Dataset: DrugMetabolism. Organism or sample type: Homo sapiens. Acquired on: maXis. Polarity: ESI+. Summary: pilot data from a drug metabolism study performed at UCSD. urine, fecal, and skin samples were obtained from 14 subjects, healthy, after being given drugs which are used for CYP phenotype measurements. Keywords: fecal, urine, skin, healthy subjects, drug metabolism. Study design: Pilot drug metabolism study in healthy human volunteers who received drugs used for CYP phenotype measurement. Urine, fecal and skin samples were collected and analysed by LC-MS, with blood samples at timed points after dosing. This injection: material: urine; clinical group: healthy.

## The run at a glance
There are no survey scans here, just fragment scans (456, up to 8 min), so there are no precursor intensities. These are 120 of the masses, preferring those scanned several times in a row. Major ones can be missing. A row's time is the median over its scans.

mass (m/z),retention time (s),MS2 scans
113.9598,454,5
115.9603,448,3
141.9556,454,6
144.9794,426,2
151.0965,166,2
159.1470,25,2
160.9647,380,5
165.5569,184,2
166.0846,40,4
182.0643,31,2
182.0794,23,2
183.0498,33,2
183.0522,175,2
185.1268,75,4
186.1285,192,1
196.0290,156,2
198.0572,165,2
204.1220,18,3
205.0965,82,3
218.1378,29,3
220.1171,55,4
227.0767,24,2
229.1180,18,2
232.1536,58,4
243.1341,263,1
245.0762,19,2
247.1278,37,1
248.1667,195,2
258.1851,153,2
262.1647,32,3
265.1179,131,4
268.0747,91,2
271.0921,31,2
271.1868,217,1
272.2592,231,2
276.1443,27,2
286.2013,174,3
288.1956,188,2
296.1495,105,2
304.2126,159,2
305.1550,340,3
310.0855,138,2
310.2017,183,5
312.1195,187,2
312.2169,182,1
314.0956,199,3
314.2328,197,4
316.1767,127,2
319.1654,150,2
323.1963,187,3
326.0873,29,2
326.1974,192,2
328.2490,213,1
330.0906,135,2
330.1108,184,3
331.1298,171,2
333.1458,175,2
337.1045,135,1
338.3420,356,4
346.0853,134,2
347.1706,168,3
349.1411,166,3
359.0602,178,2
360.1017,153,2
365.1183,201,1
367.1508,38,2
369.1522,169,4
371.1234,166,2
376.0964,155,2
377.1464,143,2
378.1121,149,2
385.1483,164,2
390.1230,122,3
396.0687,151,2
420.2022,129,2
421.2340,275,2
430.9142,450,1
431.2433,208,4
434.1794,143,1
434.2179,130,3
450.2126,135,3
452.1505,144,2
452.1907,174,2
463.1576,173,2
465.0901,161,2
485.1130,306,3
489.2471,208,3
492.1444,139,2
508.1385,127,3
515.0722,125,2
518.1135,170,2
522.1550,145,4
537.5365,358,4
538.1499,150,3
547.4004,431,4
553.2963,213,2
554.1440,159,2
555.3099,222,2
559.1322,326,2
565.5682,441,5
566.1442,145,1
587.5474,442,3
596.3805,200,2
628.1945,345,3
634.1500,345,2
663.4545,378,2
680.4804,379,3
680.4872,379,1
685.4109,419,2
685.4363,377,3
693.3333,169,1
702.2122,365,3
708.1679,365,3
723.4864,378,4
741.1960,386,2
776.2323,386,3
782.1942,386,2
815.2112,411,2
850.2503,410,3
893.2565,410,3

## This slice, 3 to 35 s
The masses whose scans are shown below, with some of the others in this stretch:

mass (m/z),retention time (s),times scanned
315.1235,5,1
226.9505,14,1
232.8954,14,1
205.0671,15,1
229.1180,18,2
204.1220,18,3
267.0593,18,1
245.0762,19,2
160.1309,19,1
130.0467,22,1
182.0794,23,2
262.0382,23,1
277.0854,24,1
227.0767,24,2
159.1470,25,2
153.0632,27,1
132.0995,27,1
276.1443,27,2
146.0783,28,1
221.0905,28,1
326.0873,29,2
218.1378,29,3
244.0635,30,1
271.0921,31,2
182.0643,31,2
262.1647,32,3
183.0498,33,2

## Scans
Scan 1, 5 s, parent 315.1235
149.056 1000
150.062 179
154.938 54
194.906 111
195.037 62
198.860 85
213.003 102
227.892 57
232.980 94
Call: Ion formula probably C18H19O5+. A better scan would help confirm this. Much of the strong signal is not assigned to this ion.

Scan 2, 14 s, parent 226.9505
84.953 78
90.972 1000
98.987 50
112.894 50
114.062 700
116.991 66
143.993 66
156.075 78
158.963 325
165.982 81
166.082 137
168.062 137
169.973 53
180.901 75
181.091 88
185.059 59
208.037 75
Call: Reads as salt cluster ion. A better scan would help confirm this. (p = 0.95)

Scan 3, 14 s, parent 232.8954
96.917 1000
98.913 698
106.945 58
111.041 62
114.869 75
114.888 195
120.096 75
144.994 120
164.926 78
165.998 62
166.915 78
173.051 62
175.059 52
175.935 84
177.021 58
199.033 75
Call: Reads as inorganic or metal-containing ion. (p = 0.80)

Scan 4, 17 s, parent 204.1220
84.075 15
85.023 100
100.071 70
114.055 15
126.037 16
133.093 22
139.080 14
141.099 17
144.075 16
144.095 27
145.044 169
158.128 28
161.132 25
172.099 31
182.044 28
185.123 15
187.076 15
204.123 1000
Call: Composition C9H18NO4+; not identified further. A better scan would help confirm this.

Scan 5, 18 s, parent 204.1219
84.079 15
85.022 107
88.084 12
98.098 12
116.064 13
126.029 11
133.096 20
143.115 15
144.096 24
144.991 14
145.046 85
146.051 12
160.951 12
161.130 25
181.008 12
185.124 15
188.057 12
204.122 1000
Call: Composition C9H18NO4+; not identified further. A better scan would help confirm this.

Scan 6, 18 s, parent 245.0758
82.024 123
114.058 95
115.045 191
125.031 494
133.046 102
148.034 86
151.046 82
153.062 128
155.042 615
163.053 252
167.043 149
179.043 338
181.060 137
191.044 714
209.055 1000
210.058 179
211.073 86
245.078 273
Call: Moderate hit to Pseudouridine, OCC1OC(c2cnc(O)nc2O)C(O)C1O; C9H12N2O6 as [M+H]+. The formula is firmer than the structure.
Assigned peaks: 245.078 C9H13N2O6+ precursor; 209.055 C9H9N2O4+; 191.044 C9H7N2O3+; 179.043 C8H7N2O3+; 167.043 C7H7N2O3+

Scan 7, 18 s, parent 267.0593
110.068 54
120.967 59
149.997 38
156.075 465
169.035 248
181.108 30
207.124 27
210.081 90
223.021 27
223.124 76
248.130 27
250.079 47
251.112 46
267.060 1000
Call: Elutes with scan 6, and the two masses fit one molecule, C9H12N2O6, as [M+H]+ there and [M+Na]+ here. So this ion is probably C9H12N2NaO6+.

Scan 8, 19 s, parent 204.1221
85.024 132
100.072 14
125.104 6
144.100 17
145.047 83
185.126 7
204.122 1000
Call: Composition C9H18NO4+; not identified further.

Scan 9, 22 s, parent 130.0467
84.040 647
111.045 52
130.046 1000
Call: Composition C3H9NNaO3+; not identified further. A better scan would help confirm this.

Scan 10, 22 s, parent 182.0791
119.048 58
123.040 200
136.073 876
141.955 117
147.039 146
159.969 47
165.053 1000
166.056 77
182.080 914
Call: Ion formula probably C9H12NO3+. A better scan would help confirm this.

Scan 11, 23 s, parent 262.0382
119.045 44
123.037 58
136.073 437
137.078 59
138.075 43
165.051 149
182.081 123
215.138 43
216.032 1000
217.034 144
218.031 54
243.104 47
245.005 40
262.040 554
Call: Likely formula C9H11NO6S ([M+H]+, ion C9H12NO6S+). A better scan would help confirm this. (p = 0.83).
Assigned peaks: 262.040 C9H12NO6S+ precursor; 216.032 C8H10NO4S+; 182.081 C9H12NO3+
Possible structures for C9H11NO6S [M+H]+ (probability): tyrosine O-sulfate, NC(Cc1ccc(OS(=O)(=O)O)cc1)C(=O)O, p=31%; 2-amino-3-(2-sulfooxyphenyl)propanoic acid, NC(Cc1ccccc1OS(=O)(=O)O)C(=O)O, p=5%; none of these, p=64%

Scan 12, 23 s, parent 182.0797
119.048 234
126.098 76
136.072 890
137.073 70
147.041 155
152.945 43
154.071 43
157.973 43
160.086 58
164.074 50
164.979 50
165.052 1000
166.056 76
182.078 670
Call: Composition C9H12NO3+; not identified further. A better scan would help confirm this.

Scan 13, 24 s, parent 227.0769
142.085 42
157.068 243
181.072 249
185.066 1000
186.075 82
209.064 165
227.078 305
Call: [M+H]+ of C8H10N4O4, probably 5-Acetylamino-6-formylamino-3-methyluracil, CC(=O)Nc1c(NC=O)[nH]c(=O)n(C)c1=O. (p = 0.77).
Assigned peaks: 227.078 C8H11N4O4+ precursor; 209.064 C8H9N4O3+; 185.066 C6H9N4O3+; 181.072 C7H9N4O2+
Possible structures for C8H10N4O4 [M+H]+ (probability): 5-Acetylamino-6-formylamino-3-methyluracil, CC(=O)Nc1c(NC=O)[nH]c(=O)n(C)c1=O, p=77%; none of these, p=23%

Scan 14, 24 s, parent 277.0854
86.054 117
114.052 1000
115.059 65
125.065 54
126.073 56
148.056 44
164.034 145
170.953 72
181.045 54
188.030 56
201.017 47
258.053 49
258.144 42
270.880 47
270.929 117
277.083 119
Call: Ion formula probably C10H17N2O5S+. A better scan would help confirm this.

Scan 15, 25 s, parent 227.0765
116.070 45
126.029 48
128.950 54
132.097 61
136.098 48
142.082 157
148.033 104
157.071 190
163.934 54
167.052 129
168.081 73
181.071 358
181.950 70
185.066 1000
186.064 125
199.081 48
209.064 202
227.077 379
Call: [M+H]+ of C8H10N4O4, probably 5-Acetylamino-6-formylamino-3-methyluracil, CC(=O)Nc1c(NC=O)[nH]c(=O)n(C)c1=O. A better scan would help confirm this. (p = 0.75).
Assigned peaks: 227.077 C8H11N4O4+ precursor; 209.064 C8H9N4O3+; 199.081 C7H11N4O3+; 185.066 C6H9N4O3+; 181.071 C7H9N4O2+; 157.071 C5H9N4O2+; 148.033 C3H6N3O4+; 126.029 C4H4N3O2+; 116.070 C5H10NO2+
Possible structures for C8H10N4O4 [M+H]+ (probability): 5-Acetylamino-6-formylamino-3-methyluracil, CC(=O)Nc1c(NC=O)[nH]c(=O)n(C)c1=O, p=75%; none of these, p=25%

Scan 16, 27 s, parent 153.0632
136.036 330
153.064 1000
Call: Ion formula probably C5H10N2NaO2+. A better scan would help confirm this. (p = 0.79).
Assigned peaks: 153.064 C5H10N2NaO2+ precursor; 136.036 C5H7NNaO2+

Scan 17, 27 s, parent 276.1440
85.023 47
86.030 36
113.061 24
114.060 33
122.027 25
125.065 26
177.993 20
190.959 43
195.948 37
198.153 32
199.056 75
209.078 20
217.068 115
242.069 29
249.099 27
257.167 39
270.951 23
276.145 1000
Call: Ion formula probably C12H22NO6+. A better scan would help confirm this.

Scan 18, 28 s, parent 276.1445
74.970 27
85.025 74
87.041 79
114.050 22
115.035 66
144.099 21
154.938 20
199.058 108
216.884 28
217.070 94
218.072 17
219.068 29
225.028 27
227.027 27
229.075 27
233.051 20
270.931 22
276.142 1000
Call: Ion formula probably C12H22NO6+.

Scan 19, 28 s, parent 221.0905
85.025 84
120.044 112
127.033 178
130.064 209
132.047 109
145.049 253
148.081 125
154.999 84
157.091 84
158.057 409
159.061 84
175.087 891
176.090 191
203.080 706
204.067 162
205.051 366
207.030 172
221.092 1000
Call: Ion formula probably C11H13N2O3+. (p = 0.53).
Assigned peaks: 221.092 C11H13N2O3+ precursor; 204.067 C11H10NO3+; 203.080 C11H11N2O2+; 175.087 C10H11N2O+; 130.064 C9H8N+; 120.044 C7H6NO+

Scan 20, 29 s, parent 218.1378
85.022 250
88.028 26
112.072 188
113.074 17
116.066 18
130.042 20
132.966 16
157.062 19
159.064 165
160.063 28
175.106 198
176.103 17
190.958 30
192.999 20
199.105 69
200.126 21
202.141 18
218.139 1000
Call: Composition C10H20NO4+; not identified further.

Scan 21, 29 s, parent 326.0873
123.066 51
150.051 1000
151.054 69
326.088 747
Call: Composition C14H16NO8+; not identified further. A better scan would help confirm this. (p = 0.97).
Assigned peaks: 326.088 C14H16NO8+ precursor; 123.066 C4H11O4+

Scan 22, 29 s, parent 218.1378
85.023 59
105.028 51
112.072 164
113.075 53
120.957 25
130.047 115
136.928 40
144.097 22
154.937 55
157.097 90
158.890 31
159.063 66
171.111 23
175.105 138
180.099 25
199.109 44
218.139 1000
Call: Ion formula probably C10H20NO4+.

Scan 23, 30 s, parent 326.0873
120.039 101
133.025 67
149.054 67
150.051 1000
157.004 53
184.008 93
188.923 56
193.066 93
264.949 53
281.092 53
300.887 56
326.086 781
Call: Composition C14H16NO8+; not identified further. A better scan would help confirm this. (p = 0.94).
Assigned peaks: 326.086 C14H16NO8+ precursor; 184.008 C3H6NO8+

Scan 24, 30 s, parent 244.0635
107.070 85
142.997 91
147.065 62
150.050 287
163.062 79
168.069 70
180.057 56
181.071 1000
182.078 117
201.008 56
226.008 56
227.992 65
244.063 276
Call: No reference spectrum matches. Ranked ion formulas (unconfirmed): C10H14NO4S+ 0.38.

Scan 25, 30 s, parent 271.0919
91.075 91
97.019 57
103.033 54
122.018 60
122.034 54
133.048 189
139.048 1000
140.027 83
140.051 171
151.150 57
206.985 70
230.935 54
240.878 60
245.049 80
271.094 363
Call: Likely formula C11H14N2O6 ([M+H]+, ion C11H15N2O6+). A better scan would help confirm this. (p = 0.80).
Assigned peaks: 271.094 C11H15N2O6+ precursor; 139.048 C6H7N2O2+; 133.048 C5H9O4+; 91.075 C4H11O2+
Possible structures for C11H14N2O6 [M+H]+ (probability): 1 Beta-ribofuranosylpyridin-4-one 3-carboxamide, NC(=O)c1cn(C2OC(CO)C(O)C2O)ccc1=O, p=13%; NC(=O)c1cccn(C2OC(CO)C(O)C2O)c1=O, p=5%; none of these, p=82%

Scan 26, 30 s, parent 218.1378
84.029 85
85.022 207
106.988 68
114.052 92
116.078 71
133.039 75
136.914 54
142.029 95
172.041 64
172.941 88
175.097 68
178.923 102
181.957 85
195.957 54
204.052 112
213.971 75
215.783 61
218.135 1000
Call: Ion formula probably C10H20NO4+. A better scan would help confirm this.

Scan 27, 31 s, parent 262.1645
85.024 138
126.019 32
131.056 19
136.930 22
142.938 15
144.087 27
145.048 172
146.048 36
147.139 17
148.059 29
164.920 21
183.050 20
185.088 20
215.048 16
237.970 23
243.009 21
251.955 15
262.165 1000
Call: Composition C12H24NO5+; not identified further. A better scan would help confirm this.

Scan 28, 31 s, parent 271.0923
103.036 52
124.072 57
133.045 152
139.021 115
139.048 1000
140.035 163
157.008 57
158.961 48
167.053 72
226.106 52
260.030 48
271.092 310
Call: Ion formula probably C11H15N2O6+. (p = 0.50).
Assigned peaks: 271.092 C11H15N2O6+ precursor; 167.053 C5H11O6+; 140.035 C6H6NO3+; 139.048 C6H7N2O2+
Possible structures for C11H14N2O6 [M+H]+ (probability): 1 Beta-ribofuranosylpyridin-4-one 3-carboxamide, NC(=O)c1cn(C2OC(CO)C(O)C2O)ccc1=O, p=12%; none of these, p=88%

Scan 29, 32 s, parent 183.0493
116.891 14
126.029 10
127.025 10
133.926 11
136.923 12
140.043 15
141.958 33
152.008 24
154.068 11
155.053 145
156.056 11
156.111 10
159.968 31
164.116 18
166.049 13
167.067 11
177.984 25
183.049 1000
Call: Ion formula probably C6H7N4O3+. A better scan would help confirm this.

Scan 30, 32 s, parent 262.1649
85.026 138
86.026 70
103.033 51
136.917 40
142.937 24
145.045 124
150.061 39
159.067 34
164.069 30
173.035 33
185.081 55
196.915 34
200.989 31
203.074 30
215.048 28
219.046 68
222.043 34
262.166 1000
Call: Composition C12H24NO5+; not identified further. A better scan would help confirm this.

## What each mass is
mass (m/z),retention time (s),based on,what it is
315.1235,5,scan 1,tentatively C18H19O5+ (the spectrum may be mixed)
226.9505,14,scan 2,probably a salt cluster ion
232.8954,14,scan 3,probably an inorganic or metal-containing ion
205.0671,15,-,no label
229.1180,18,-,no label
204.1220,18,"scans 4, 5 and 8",probably C9H18NO4+
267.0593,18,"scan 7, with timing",probably [M+Na]+ of the molecule that gives 245.0762 (tentatively Pseudouridine or an isomer)
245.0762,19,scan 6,"tentatively Pseudouridine or an isomer, C9H12N2O6 [M+H]+"
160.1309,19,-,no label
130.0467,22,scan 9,probably C3H9NNaO3+
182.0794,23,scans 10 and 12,tentatively C9H12NO3+
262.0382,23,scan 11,probably C9H11NO6S [M+H]+
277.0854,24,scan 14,tentatively C10H17N2O5S+
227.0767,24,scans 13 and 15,"likely 5-Acetylamino-6-formylamino-3-methyluracil, C8H10N4O4 [M+H]+"
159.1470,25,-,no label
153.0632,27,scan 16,tentatively C5H10N2NaO2+
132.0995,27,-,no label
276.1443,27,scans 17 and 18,tentatively C12H22NO6+
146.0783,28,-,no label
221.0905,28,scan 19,tentatively C11H13N2O3+
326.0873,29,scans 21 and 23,probably C14H16NO8+
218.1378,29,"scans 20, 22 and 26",probably C10H20NO4+
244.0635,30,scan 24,no label
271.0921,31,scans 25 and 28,probably C11H14N2O6 [M+H]+
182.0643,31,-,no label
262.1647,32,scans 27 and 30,probably C12H24NO5+
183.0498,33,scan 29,tentatively C6H7N4O3+

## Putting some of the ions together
- At 19 s, 2 masses probably come from one molecule, tentatively Pseudouridine or an isomer (C9H12N2O6): 245.0762 [M+H]+ and 267.0593 [M+Na]+.